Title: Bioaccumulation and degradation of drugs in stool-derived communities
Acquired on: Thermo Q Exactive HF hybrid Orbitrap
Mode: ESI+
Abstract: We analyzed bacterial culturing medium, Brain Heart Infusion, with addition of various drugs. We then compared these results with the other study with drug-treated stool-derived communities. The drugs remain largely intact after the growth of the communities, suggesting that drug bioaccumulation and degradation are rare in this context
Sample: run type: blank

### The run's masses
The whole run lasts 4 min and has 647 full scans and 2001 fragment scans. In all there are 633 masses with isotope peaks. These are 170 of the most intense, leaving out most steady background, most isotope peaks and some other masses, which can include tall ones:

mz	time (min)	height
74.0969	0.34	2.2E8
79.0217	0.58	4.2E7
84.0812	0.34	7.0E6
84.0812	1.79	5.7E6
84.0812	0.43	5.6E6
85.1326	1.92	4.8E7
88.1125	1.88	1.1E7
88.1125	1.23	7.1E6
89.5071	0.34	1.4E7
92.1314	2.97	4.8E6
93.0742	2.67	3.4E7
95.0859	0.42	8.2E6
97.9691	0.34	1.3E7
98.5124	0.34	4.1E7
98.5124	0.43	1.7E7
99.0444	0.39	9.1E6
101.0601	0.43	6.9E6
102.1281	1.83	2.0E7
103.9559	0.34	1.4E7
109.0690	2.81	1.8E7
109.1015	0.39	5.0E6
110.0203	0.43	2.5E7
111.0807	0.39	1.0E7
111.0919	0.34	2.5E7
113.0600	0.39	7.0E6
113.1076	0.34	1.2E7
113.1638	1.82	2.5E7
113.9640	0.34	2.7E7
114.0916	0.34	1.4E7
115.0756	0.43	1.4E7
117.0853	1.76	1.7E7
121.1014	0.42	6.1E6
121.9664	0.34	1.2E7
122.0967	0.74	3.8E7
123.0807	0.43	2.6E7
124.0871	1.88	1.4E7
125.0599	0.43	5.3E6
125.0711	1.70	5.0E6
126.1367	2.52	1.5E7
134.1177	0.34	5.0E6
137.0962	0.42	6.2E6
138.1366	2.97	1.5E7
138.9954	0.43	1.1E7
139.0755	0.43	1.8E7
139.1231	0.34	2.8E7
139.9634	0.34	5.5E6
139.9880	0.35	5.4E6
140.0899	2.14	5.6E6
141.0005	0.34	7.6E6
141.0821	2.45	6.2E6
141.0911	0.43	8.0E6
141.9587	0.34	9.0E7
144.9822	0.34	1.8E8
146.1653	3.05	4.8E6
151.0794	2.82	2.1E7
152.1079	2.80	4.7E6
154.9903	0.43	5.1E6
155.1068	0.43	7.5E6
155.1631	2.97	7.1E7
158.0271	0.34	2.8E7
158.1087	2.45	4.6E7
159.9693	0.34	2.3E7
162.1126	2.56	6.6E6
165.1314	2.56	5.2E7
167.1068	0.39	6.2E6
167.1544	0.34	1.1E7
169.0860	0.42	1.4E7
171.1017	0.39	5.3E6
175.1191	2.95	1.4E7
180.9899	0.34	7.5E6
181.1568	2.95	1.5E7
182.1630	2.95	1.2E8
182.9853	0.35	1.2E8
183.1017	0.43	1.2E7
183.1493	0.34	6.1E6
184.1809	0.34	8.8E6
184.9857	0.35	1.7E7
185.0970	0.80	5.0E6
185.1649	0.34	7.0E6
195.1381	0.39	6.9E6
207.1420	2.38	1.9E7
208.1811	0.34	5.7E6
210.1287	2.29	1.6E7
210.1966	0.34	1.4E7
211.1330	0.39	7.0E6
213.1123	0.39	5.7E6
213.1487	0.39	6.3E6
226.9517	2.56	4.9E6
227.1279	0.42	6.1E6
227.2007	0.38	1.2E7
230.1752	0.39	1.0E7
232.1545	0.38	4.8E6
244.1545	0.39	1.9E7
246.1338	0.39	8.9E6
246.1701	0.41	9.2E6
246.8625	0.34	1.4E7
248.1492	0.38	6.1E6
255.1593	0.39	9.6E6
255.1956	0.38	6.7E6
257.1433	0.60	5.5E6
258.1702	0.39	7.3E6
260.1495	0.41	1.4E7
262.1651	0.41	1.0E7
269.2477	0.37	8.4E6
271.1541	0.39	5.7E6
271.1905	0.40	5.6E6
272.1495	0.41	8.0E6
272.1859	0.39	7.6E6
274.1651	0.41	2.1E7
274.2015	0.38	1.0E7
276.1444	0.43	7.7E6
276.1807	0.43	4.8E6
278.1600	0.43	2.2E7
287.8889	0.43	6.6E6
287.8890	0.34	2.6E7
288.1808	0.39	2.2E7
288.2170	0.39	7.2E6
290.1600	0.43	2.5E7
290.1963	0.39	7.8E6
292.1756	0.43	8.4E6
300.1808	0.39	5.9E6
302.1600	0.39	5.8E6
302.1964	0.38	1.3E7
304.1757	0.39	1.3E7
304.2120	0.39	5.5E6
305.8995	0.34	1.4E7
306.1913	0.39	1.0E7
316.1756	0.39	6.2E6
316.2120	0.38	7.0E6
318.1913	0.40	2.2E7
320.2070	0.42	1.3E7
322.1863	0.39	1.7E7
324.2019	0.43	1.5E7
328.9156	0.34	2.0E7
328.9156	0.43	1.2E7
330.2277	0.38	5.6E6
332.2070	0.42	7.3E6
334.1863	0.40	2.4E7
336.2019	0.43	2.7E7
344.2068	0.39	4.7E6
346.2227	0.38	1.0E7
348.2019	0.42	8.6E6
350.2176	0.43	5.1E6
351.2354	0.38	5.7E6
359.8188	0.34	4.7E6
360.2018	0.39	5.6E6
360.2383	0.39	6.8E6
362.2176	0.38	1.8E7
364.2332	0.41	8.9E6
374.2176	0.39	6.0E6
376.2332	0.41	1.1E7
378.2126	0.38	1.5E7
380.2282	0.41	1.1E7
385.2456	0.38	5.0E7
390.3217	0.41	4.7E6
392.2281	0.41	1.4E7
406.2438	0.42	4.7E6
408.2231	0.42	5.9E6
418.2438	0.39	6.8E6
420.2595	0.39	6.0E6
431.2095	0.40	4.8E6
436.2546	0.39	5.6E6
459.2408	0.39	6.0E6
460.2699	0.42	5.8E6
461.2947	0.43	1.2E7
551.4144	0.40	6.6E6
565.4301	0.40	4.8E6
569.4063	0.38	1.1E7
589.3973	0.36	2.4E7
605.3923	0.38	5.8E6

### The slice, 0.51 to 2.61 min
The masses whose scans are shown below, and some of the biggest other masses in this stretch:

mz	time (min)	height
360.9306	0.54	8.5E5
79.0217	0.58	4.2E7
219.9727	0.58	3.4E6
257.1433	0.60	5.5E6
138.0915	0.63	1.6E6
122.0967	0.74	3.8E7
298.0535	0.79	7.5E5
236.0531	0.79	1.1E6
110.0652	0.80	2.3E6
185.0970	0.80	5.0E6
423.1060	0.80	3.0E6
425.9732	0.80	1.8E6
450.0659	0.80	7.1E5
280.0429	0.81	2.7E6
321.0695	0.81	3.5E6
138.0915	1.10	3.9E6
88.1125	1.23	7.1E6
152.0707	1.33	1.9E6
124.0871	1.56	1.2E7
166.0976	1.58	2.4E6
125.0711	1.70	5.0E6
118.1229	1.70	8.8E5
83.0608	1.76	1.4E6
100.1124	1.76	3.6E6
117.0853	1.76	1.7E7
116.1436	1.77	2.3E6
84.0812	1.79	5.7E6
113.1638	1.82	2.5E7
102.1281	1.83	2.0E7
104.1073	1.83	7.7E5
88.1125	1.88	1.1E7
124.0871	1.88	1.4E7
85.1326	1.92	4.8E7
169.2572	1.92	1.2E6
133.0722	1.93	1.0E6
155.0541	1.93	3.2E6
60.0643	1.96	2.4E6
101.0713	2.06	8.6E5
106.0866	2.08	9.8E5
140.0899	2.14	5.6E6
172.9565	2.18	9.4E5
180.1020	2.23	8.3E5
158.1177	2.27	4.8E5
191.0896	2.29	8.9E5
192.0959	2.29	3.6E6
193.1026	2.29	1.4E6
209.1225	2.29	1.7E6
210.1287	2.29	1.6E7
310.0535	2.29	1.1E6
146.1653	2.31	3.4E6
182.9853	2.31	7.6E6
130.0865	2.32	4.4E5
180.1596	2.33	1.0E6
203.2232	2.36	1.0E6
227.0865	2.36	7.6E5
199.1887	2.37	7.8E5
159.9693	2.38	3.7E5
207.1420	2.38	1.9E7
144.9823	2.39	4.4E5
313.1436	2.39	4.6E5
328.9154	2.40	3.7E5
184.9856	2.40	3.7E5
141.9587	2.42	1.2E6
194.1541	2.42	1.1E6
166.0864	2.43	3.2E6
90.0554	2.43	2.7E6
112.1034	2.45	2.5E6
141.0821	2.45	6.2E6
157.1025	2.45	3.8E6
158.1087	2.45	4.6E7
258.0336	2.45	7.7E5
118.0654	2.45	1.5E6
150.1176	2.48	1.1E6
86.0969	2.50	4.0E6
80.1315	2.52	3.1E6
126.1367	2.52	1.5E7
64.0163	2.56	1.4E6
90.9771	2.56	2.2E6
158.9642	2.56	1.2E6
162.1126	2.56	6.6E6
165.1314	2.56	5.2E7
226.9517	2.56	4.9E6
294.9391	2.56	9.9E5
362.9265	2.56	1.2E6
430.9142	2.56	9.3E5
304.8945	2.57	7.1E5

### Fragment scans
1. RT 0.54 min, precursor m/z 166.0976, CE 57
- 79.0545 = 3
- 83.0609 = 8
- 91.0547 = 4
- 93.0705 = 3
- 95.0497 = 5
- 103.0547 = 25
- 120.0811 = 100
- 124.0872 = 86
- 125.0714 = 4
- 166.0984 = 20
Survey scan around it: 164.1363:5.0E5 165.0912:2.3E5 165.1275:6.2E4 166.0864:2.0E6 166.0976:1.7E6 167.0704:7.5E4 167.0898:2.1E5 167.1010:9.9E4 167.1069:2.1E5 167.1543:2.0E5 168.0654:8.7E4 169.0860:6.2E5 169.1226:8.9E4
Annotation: Likely formula C8H11N3O ([M+H]+, ion C8H12N3O+). The spectrum may be mixed.

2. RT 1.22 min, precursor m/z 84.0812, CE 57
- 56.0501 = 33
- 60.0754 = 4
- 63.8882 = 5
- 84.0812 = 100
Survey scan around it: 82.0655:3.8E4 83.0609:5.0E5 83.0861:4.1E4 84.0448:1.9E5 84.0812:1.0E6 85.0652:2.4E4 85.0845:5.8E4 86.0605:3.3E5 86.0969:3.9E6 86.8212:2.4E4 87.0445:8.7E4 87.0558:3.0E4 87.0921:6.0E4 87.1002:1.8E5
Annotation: Ion formula probably C5H10N+.
Peak formulas, by exact mass: m/z 56.0501 C3H6N+ (C2H4 lost); m/z 84.0812 precursor
Candidates for C5H9N [M+H]+, with the chance of each: Pentanenitrile, CCCCC#N: 34%; 2-Methylbutyronitrile, CCC(C)C#N: 3%; other: 63%

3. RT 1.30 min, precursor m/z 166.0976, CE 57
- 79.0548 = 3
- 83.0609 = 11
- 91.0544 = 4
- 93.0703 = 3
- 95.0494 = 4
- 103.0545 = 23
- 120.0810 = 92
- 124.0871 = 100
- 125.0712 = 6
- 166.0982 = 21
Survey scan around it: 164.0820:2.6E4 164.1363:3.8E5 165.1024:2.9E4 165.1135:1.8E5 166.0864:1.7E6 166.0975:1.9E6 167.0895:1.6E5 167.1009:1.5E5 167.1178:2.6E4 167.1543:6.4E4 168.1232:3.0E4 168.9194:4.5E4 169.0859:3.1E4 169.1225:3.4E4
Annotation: Likely formula C8H11N3O ([M+H]+, ion C8H12N3O+).

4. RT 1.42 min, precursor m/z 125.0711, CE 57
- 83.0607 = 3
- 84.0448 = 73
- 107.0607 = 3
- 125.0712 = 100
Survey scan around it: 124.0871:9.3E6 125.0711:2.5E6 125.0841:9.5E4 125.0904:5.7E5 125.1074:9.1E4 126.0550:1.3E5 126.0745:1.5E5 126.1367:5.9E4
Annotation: The ion is C6H9N2O+.
Peak formulas, by exact mass: m/z 83.0607 C4H7N2+ (C2H2O lost); m/z 84.0448 C4H6NO+ (C2H3N lost); m/z 107.0607 C6H7N2+ (H2O lost); m/z 125.0712 precursor

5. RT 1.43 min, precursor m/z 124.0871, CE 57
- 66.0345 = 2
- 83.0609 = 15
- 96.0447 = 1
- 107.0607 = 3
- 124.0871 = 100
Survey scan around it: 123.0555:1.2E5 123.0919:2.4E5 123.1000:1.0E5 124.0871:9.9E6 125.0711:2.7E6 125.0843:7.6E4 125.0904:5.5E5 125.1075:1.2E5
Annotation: The ion is C6H10N3+.
Peak formulas, by exact mass: m/z 66.0345 C4H4N+ (C2H6N2 lost); m/z 83.0609 C4H7N2+ (C2H3N lost); m/z 107.0607 C6H7N2+ (NH3 lost); m/z 124.0871 precursor

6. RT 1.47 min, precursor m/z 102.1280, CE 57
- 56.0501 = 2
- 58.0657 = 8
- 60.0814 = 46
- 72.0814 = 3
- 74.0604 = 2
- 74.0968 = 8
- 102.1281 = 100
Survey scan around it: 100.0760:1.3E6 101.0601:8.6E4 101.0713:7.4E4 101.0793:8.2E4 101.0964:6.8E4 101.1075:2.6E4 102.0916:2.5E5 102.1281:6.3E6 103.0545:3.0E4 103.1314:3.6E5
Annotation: The ion is C6H16N+. Likely class: Organonitrogen compounds.
Peak formulas, by exact mass: m/z 58.0657 C3H8N+ (C3H8 lost); m/z 60.0814 C3H10N+ (C3H6 lost); m/z 72.0814 C4H10N+ (C2H6 lost); m/z 74.0968 C4H12N+ (C2H4 lost); m/z 102.1281 precursor

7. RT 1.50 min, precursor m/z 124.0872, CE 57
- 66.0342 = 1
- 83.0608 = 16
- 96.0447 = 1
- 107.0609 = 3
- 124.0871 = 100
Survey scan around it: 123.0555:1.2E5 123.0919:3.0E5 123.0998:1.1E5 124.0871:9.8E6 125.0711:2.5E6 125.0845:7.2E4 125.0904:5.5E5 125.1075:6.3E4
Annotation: The ion is C6H10N3+.
Peak formulas, by exact mass: m/z 66.0342 C4H4N+ (C2H6N2 lost); m/z 83.0608 C4H7N2+ (C2H3N lost); m/z 107.0609 C6H7N2+ (NH3 lost); m/z 124.0871 precursor

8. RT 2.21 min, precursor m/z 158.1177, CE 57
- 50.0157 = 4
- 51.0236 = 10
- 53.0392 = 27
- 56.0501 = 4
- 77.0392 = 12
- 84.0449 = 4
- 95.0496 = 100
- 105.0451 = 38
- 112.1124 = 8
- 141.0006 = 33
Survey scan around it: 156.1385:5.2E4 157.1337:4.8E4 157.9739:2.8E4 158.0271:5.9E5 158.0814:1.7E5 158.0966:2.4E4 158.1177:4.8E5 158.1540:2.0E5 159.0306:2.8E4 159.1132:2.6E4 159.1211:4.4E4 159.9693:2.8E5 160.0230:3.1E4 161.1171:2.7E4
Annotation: The ion is C8H16NO2+.
Peak formulas, by exact mass: m/z 51.0236 C4H3+; m/z 53.0392 C4H5+; m/z 77.0392 C6H5+; m/z 95.0496 C6H7O+; m/z 112.1124 C7H14N+ (CH2O2 lost)

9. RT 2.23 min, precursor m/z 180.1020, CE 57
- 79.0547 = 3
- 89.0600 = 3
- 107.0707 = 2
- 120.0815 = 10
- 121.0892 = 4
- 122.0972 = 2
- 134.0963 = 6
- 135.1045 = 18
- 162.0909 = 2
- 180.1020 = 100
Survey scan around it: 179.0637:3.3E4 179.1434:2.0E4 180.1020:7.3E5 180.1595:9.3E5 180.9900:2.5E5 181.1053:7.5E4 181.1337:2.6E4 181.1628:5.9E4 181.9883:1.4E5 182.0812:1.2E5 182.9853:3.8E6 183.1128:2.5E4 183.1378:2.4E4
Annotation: The ion is C10H14NO2+.
Peak formulas, by exact mass: m/z 79.0547 C6H7+; m/z 120.0815 C8H10N+ (C2H4O2 lost); m/z 121.0892 C8H11N+•; m/z 122.0972 C8H12N+ (C2H2O2 lost); m/z 134.0963 C9H12N+ (CH2O2 lost); m/z 135.1045 C9H13N+•; m/z 162.0909 C10H12NO+ (H2O lost); m/z 180.1020 precursor

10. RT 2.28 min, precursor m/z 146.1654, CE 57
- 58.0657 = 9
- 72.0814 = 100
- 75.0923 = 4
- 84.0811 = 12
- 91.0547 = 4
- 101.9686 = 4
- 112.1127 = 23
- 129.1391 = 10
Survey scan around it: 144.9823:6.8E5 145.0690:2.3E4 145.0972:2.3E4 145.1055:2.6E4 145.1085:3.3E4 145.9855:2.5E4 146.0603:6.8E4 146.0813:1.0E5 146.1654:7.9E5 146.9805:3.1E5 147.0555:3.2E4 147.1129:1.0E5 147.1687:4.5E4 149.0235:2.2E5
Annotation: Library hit: spermidine; C7H19N3; [M+H]+; NCCCCNCCCN.
Peak formulas, by exact mass: m/z 58.0657 C3H8N+ (C4H12N2 lost); m/z 72.0814 C4H10N+ (C3H10N2 lost); m/z 75.0923 C3H11N2+ (C4H9N lost); m/z 129.1391 C7H17N2+ (NH3 lost)

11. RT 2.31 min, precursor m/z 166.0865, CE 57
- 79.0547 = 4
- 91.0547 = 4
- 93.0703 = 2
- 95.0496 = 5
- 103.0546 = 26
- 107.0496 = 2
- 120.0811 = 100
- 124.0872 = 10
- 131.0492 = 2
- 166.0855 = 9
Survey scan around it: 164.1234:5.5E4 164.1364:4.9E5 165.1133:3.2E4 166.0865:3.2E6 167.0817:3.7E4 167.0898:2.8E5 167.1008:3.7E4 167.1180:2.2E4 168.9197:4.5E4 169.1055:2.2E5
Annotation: Level 2: Phenylalanine | C9H11NO2 | [M+H]+ | NC(Cc1ccccc1)C(=O)O Regioisomers cannot be ruled out by MS2.
Peak formulas, by exact mass: m/z 79.0547 C6H7+ (C3H5NO2 lost); m/z 91.0547 C7H7+ (C2H5NO2 lost); m/z 93.0703 C7H9+ (C2H3NO2 lost); m/z 95.0496 C6H7O+ (C3H5NO lost); m/z 103.0546 C8H7+ (CH5NO2 lost); m/z 107.0496 C7H7O+ (C2H5NO lost); m/z 120.0811 C8H10N+ (CH2O2 lost); m/z 166.0855 precursor

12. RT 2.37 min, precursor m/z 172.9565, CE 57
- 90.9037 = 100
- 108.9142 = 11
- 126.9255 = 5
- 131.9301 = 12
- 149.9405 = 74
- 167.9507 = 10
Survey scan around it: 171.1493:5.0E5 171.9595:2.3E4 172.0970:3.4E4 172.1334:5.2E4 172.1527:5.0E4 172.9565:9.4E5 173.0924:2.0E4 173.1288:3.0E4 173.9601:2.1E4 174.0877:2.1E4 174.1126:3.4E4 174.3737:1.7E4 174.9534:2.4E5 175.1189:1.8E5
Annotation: Likely inorganic or metal-containing ion.

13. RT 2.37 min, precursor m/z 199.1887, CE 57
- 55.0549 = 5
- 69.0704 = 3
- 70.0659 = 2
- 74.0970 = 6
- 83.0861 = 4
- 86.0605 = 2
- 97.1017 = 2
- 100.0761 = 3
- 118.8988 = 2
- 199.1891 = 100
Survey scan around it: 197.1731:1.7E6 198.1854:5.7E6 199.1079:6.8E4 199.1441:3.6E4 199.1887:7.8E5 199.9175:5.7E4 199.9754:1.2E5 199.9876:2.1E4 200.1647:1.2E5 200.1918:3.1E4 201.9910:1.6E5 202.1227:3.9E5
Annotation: Likely Azacyclotridecan-2-one, O=C1CCCCCCCCCCCN1 (C12H23NO, [M+H]+). What was isolated is the M+1 isotope of that ion.

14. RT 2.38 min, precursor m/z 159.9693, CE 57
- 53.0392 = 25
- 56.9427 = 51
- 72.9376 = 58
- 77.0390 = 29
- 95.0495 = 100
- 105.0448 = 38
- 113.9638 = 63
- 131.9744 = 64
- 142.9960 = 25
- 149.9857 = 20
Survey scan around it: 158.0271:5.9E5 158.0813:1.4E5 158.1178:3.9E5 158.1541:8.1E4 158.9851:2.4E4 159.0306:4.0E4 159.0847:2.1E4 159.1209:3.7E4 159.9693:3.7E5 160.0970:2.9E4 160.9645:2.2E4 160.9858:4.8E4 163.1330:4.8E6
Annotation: Probably not a sample metabolite as such: iron adduct ion, FeC3H6NO3+.

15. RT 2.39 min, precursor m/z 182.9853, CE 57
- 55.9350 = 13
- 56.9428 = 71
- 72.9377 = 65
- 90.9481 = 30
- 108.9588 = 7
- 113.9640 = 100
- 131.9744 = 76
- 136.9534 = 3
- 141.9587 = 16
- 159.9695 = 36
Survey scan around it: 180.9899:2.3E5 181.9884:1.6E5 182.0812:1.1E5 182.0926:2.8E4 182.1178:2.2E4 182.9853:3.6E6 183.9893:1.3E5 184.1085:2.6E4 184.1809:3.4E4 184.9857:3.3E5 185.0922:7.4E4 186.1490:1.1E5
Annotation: Likely inorganic or metal-containing ion.

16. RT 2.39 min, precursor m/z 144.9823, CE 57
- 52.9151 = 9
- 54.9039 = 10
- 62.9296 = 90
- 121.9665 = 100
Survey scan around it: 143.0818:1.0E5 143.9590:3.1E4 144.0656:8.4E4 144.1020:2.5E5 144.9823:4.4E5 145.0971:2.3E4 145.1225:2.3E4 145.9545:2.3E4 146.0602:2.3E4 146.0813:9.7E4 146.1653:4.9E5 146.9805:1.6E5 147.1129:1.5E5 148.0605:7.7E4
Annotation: Likely inorganic or metal-containing ion.

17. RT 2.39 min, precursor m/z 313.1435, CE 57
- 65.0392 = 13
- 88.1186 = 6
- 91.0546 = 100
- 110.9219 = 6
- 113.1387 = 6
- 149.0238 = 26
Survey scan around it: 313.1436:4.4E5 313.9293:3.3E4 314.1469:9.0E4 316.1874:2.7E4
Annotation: [M+H]+ of C19H20O4; probably Benzyl butyl phthalate, CCCCOC(=O)c1ccccc1C(=O)OCc1ccccc1 or a near isomer. Likely class: Benzene and substituted derivatives.
Peak formulas, by exact mass: m/z 65.0392 C5H5+; m/z 91.0546 C7H7+; m/z 149.0238 C8H5O3+

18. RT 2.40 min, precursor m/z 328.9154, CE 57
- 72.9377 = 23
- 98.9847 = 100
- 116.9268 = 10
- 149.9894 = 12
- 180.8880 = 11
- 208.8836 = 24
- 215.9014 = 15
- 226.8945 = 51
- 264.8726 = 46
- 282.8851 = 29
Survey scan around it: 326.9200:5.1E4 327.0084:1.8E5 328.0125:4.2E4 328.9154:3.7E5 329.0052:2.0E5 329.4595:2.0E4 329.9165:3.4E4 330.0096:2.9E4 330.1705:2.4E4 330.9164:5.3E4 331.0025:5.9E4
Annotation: Likely inorganic or metal-containing ion.

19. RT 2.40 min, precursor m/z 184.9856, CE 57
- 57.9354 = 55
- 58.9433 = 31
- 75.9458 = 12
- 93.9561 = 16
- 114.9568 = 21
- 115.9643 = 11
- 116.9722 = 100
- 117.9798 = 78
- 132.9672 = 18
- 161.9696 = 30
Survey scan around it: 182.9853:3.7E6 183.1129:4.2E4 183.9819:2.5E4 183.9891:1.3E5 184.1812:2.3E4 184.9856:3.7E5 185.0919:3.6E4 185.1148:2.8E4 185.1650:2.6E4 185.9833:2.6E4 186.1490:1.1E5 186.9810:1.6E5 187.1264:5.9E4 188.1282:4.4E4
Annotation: Likely inorganic or metal-containing ion.

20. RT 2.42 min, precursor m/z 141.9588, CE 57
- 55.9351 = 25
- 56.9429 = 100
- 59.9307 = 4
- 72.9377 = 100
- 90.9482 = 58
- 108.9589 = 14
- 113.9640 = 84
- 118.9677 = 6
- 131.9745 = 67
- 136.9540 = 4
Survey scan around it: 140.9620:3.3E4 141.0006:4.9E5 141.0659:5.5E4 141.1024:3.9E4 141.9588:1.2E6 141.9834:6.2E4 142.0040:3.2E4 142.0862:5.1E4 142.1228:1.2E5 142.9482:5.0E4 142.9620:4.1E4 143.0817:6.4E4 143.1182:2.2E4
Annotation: Likely inorganic or metal-containing ion.

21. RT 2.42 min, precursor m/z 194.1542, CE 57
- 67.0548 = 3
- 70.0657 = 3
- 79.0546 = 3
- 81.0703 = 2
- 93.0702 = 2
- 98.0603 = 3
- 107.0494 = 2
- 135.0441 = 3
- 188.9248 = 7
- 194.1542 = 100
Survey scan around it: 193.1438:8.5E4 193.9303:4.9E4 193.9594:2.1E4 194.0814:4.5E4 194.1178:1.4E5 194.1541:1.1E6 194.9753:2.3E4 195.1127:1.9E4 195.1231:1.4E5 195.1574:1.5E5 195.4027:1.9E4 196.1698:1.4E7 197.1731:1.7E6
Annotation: Likely formula C12H19NO ([M+H]+, ion C12H20NO+).
Peak formulas, by exact mass: m/z 67.0548 C5H7+; m/z 70.0657 C4H8N+; m/z 79.0546 C6H7+; m/z 81.0703 C6H9+; m/z 93.0702 C7H9+; m/z 98.0603 C5H8NO+ (C7H12 lost); m/z 107.0494 C7H7O+ (C5H13N lost); m/z 194.1542 precursor
Candidates for C12H19NO [M+H]+, with the chance of each: 1-azatricyclo[7.3.1.05,13]tridecan-2-one, O=C1CCC2CCCC3CCCN1C32: 16%; other: 84%

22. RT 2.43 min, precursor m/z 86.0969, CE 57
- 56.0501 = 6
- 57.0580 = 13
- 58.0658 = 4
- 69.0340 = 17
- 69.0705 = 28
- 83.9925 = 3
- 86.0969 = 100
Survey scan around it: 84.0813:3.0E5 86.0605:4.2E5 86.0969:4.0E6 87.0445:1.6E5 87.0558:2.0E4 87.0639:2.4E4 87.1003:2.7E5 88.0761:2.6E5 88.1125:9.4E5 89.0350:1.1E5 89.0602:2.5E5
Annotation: Likely formula C5H11N ([M+H]+, ion C5H12N+).
Peak formulas, by exact mass: m/z 56.0501 C3H6N+ (C2H6 lost); m/z 58.0658 C3H8N+ (C2H4 lost); m/z 69.0705 C5H9+ (NH3 lost); m/z 86.0969 precursor
Candidates for C5H11N [M+H]+, with the chance of each: pentan-2-imine, CCCC(C)=N: 15%; Piperidine, C1CCNCC1: 10%; other: 75%

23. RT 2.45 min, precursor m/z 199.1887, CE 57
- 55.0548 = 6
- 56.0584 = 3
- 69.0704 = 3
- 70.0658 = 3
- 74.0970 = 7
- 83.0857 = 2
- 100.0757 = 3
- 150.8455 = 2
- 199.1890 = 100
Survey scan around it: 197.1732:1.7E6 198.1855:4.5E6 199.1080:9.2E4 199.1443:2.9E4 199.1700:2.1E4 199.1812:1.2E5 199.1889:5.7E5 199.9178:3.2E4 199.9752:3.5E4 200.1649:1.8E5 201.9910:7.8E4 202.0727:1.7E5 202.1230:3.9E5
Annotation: [M+H]+ of C12H23NO; best candidate, uncertain: Azacyclotridecan-2-one, O=C1CCCCCCCCCCCN1. What was isolated is the M+1 isotope of that ion.

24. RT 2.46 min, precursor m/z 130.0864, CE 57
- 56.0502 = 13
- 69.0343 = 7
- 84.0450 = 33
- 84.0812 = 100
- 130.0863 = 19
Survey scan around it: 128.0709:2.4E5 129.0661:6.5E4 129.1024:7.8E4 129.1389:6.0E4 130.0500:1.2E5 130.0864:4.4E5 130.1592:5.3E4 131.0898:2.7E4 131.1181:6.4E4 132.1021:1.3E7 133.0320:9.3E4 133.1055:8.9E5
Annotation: [M+H]+ of C6H11NO2; best candidate, uncertain: Pipecolic acid, O=C(O)C1CCCCN1. Likely class: Carboxylic acids and derivatives.
Peak formulas, by exact mass: m/z 56.0502 C3H6N+ (C3H6O2 lost); m/z 69.0343 C4H5O+ (C2H7NO lost); m/z 84.0450 C4H6NO+ (C2H6O lost); m/z 84.0812 C5H10N+ (CH2O2 lost); m/z 130.0863 precursor
Candidates for C6H11NO2 [M+H]+, with the chance of each: Pipecolic acid, O=C(O)C1CCCCN1: 69%; other: 31%

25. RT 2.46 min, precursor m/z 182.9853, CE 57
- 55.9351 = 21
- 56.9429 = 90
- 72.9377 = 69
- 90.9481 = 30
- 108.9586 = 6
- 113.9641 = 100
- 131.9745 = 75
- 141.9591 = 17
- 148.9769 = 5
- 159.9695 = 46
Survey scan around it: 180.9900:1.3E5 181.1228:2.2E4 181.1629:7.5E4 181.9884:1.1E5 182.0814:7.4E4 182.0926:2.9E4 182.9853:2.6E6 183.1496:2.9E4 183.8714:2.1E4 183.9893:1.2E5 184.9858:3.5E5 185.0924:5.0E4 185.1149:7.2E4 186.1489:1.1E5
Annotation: Likely inorganic or metal-containing ion.

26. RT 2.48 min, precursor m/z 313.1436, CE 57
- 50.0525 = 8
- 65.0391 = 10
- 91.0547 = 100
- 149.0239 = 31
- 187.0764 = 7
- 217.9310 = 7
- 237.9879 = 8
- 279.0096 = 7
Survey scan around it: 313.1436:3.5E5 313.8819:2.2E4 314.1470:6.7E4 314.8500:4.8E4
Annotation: [M+H]+ of C19H20O4; probably Benzyl butyl phthalate, CCCCOC(=O)c1ccccc1C(=O)OCc1ccccc1 or a near isomer. Likely class: Benzene and substituted derivatives.
Peak formulas, by exact mass: m/z 65.0391 C5H5+; m/z 91.0547 C7H7+; m/z 149.0239 C8H5O3+; m/z 187.0764 C12H11O2+

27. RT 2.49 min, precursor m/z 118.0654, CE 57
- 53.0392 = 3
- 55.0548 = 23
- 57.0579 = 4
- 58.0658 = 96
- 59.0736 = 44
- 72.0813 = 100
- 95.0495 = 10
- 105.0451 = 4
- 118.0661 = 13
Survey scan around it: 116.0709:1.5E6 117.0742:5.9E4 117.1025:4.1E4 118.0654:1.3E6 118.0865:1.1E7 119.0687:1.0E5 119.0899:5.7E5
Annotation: The ion is C8H8N+. The spectrum may be mixed.

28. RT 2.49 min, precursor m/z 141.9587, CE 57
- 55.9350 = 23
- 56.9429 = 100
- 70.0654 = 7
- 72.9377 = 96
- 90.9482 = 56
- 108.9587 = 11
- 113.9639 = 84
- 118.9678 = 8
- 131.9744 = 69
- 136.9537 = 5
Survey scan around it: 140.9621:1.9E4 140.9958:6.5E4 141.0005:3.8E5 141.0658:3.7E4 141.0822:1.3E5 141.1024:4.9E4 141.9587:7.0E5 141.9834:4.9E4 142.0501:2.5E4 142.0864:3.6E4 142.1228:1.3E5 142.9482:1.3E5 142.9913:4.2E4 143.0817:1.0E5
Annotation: Likely inorganic or metal-containing ion.

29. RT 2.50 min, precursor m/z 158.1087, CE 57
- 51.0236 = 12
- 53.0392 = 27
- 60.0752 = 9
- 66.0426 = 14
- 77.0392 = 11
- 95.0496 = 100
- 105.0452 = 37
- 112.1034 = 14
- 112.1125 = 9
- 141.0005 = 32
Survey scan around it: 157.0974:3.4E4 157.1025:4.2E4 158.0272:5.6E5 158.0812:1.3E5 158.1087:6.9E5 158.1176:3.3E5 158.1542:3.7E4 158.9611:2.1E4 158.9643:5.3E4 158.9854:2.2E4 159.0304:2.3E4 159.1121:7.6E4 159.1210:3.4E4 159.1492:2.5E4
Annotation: Unknown. The spectrum may be mixed.

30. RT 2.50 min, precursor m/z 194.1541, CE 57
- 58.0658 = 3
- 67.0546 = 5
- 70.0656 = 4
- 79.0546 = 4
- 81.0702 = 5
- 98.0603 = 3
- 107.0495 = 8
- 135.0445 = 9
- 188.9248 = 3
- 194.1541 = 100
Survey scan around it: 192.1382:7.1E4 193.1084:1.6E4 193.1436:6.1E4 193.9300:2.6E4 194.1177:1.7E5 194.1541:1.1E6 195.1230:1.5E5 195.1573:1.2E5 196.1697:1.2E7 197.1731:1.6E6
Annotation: Likely formula C12H19NO ([M+H]+, ion C12H20NO+).
Peak formulas, by exact mass: m/z 58.0658 C3H8N+; m/z 67.0546 C5H7+; m/z 70.0656 C4H8N+; m/z 79.0546 C6H7+; m/z 81.0702 C6H9+; m/z 98.0603 C5H8NO+ (C7H12 lost); m/z 107.0495 C7H7O+ (C5H13N lost); m/z 194.1541 precursor
Candidates for C12H19NO [M+H]+, with the chance of each: 1-azatricyclo[7.3.1.05,13]tridecan-2-one, O=C1CCC2CCCC3CCCN1C32: 17%; other: 83%

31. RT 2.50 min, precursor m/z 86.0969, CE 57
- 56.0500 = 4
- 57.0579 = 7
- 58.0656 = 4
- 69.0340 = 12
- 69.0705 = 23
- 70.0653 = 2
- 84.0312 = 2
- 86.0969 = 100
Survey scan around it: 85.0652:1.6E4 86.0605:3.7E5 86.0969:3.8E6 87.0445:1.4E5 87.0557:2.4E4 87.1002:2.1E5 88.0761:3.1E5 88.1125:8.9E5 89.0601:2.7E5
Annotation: Likely formula C5H11N ([M+H]+, ion C5H12N+).
Peak formulas, by exact mass: m/z 56.0500 C3H6N+ (C2H6 lost); m/z 58.0656 C3H8N+ (C2H4 lost); m/z 69.0705 C5H9+ (NH3 lost); m/z 70.0653 C4H8N+ (CH4 lost); m/z 86.0969 precursor
Candidates for C5H11N [M+H]+, with the chance of each: pentan-2-imine, CCCC(C)=N: 15%; Piperidine, C1CCNCC1: 10%; other: 75%

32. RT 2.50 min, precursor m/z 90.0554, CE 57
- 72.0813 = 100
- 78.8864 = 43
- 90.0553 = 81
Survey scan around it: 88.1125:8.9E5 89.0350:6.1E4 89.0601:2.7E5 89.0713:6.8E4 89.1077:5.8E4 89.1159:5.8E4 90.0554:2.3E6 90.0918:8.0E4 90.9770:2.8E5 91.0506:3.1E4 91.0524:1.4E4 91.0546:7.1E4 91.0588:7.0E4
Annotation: The ion is C3H8NO2+. This scan alone may not settle the call. Some main peaks are unassigned, so the spectrum may be mixed.

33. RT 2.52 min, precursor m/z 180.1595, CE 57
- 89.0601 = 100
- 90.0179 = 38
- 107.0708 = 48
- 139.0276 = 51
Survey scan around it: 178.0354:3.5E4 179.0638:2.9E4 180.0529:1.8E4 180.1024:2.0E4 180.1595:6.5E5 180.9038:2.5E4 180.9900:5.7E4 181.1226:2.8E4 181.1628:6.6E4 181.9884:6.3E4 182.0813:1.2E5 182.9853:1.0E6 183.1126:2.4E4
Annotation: Ion formula probably C8H22NO3+.
Peak formulas, by exact mass: m/z 89.0601 C4H9O2+; m/z 107.0708 C4H11O3+ (C4H11N lost)

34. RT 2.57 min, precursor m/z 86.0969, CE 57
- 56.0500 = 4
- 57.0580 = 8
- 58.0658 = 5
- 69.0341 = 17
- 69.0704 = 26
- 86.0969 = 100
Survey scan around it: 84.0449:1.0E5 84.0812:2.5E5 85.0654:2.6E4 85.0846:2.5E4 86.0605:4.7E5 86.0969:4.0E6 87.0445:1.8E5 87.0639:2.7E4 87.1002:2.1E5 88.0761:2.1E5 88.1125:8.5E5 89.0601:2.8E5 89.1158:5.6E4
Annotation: Likely formula C5H11N ([M+H]+, ion C5H12N+).
Peak formulas, by exact mass: m/z 56.0500 C3H6N+ (C2H6 lost); m/z 58.0658 C3H8N+ (C2H4 lost); m/z 69.0704 C5H9+ (NH3 lost); m/z 86.0969 precursor
Candidates for C5H11N [M+H]+, with the chance of each: Piperidine, C1CCNCC1: 40%; 3-methylbutan-1-imine, CC(C)CC=N: 10%; 2-methylbutan-1-imine, CCC(C)C=N: 4%; other: 46%

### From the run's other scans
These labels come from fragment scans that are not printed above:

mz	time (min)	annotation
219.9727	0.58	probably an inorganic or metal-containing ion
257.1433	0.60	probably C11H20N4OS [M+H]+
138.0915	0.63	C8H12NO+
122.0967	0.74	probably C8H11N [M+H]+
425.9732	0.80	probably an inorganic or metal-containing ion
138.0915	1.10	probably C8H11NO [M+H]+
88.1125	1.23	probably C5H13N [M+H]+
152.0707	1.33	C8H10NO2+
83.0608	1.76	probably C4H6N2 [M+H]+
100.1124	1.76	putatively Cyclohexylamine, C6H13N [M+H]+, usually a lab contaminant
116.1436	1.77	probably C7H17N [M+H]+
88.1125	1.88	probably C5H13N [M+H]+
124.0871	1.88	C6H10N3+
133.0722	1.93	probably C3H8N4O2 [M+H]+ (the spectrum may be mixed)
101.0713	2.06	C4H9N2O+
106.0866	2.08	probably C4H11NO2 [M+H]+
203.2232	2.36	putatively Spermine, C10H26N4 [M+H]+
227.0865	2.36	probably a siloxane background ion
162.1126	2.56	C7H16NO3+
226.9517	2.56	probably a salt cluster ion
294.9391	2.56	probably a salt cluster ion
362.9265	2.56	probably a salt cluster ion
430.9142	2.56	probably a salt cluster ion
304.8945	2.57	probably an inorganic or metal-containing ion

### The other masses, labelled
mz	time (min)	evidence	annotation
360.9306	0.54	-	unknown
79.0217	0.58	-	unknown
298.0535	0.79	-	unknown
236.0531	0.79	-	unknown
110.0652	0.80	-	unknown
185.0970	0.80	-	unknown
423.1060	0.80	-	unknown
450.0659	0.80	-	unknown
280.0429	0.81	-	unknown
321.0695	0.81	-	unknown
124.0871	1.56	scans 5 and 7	C6H10N3+
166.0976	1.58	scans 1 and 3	probably C8H11N3O [M+H]+ (the spectrum may be mixed)
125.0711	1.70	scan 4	C6H9N2O+
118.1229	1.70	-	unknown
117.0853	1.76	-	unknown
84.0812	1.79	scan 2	tentatively C5H10N+
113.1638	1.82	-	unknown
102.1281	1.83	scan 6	C6H16N+
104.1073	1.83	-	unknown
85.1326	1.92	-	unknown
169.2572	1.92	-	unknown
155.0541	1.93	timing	probably [M+Na]+ of the molecule that gives 133.0722 (C3H8N4O2)
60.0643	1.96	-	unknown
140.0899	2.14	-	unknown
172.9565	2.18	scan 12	probably an inorganic or metal-containing ion
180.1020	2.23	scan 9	C10H14NO2+
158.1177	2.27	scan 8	C8H16NO2+
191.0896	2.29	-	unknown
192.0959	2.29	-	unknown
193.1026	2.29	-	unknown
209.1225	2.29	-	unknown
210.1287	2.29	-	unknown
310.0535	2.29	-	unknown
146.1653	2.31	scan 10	putatively spermidine, C7H19N3 [M+H]+
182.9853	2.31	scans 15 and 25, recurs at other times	probably an inorganic or metal-containing ion (perhaps background, or a peak's tail)
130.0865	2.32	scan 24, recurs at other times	tentatively Pipecolic acid, C6H11NO2 [M+H]+ (perhaps background, or a peak's tail)
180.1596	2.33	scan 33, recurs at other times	tentatively C8H22NO3+ (perhaps background, or a peak's tail)
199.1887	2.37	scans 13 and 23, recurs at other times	perhaps an isotope peak of C12H24NO+ (perhaps background, or a peak's tail)
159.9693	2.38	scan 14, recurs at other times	probably an iron adduct ion (perhaps background, or a peak's tail)
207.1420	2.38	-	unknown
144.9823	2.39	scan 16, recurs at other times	probably an inorganic or metal-containing ion (perhaps background, or a peak's tail)
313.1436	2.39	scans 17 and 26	likely Benzyl butyl phthalate or an isomer, C19H20O4 [M+H]+, usually a lab contaminant
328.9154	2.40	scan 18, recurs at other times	probably an inorganic or metal-containing ion (perhaps background, or a peak's tail)
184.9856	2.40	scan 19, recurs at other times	probably an inorganic or metal-containing ion (perhaps background, or a peak's tail)
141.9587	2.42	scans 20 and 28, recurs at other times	probably an inorganic or metal-containing ion (perhaps background, or a peak's tail)
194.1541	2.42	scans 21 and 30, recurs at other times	probably C12H19NO [M+H]+ (perhaps background, or a peak's tail)
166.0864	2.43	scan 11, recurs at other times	putatively Phenylalanine, C9H11NO2 [M+H]+ (perhaps background, or a peak's tail)
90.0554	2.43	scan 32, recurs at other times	probably C3H8NO2+ (the spectrum may be mixed) (perhaps background, or a peak's tail)
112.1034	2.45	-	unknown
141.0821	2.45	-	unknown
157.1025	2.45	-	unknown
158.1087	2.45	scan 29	unknown
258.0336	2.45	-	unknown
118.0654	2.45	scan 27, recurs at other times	probably C8H8N+ (the spectrum may be mixed) (perhaps background, or a peak's tail)
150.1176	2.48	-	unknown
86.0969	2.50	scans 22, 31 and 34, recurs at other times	probably C5H11N [M+H]+ (perhaps background, or a peak's tail)
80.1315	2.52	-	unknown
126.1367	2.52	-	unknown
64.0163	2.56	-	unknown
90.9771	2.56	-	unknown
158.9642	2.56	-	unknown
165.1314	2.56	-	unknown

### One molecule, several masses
- At 1.93 min, 2 masses probably come from one molecule, C3H8N4O2: 133.0722 [M+H]+ and 155.0541 [M+Na]+.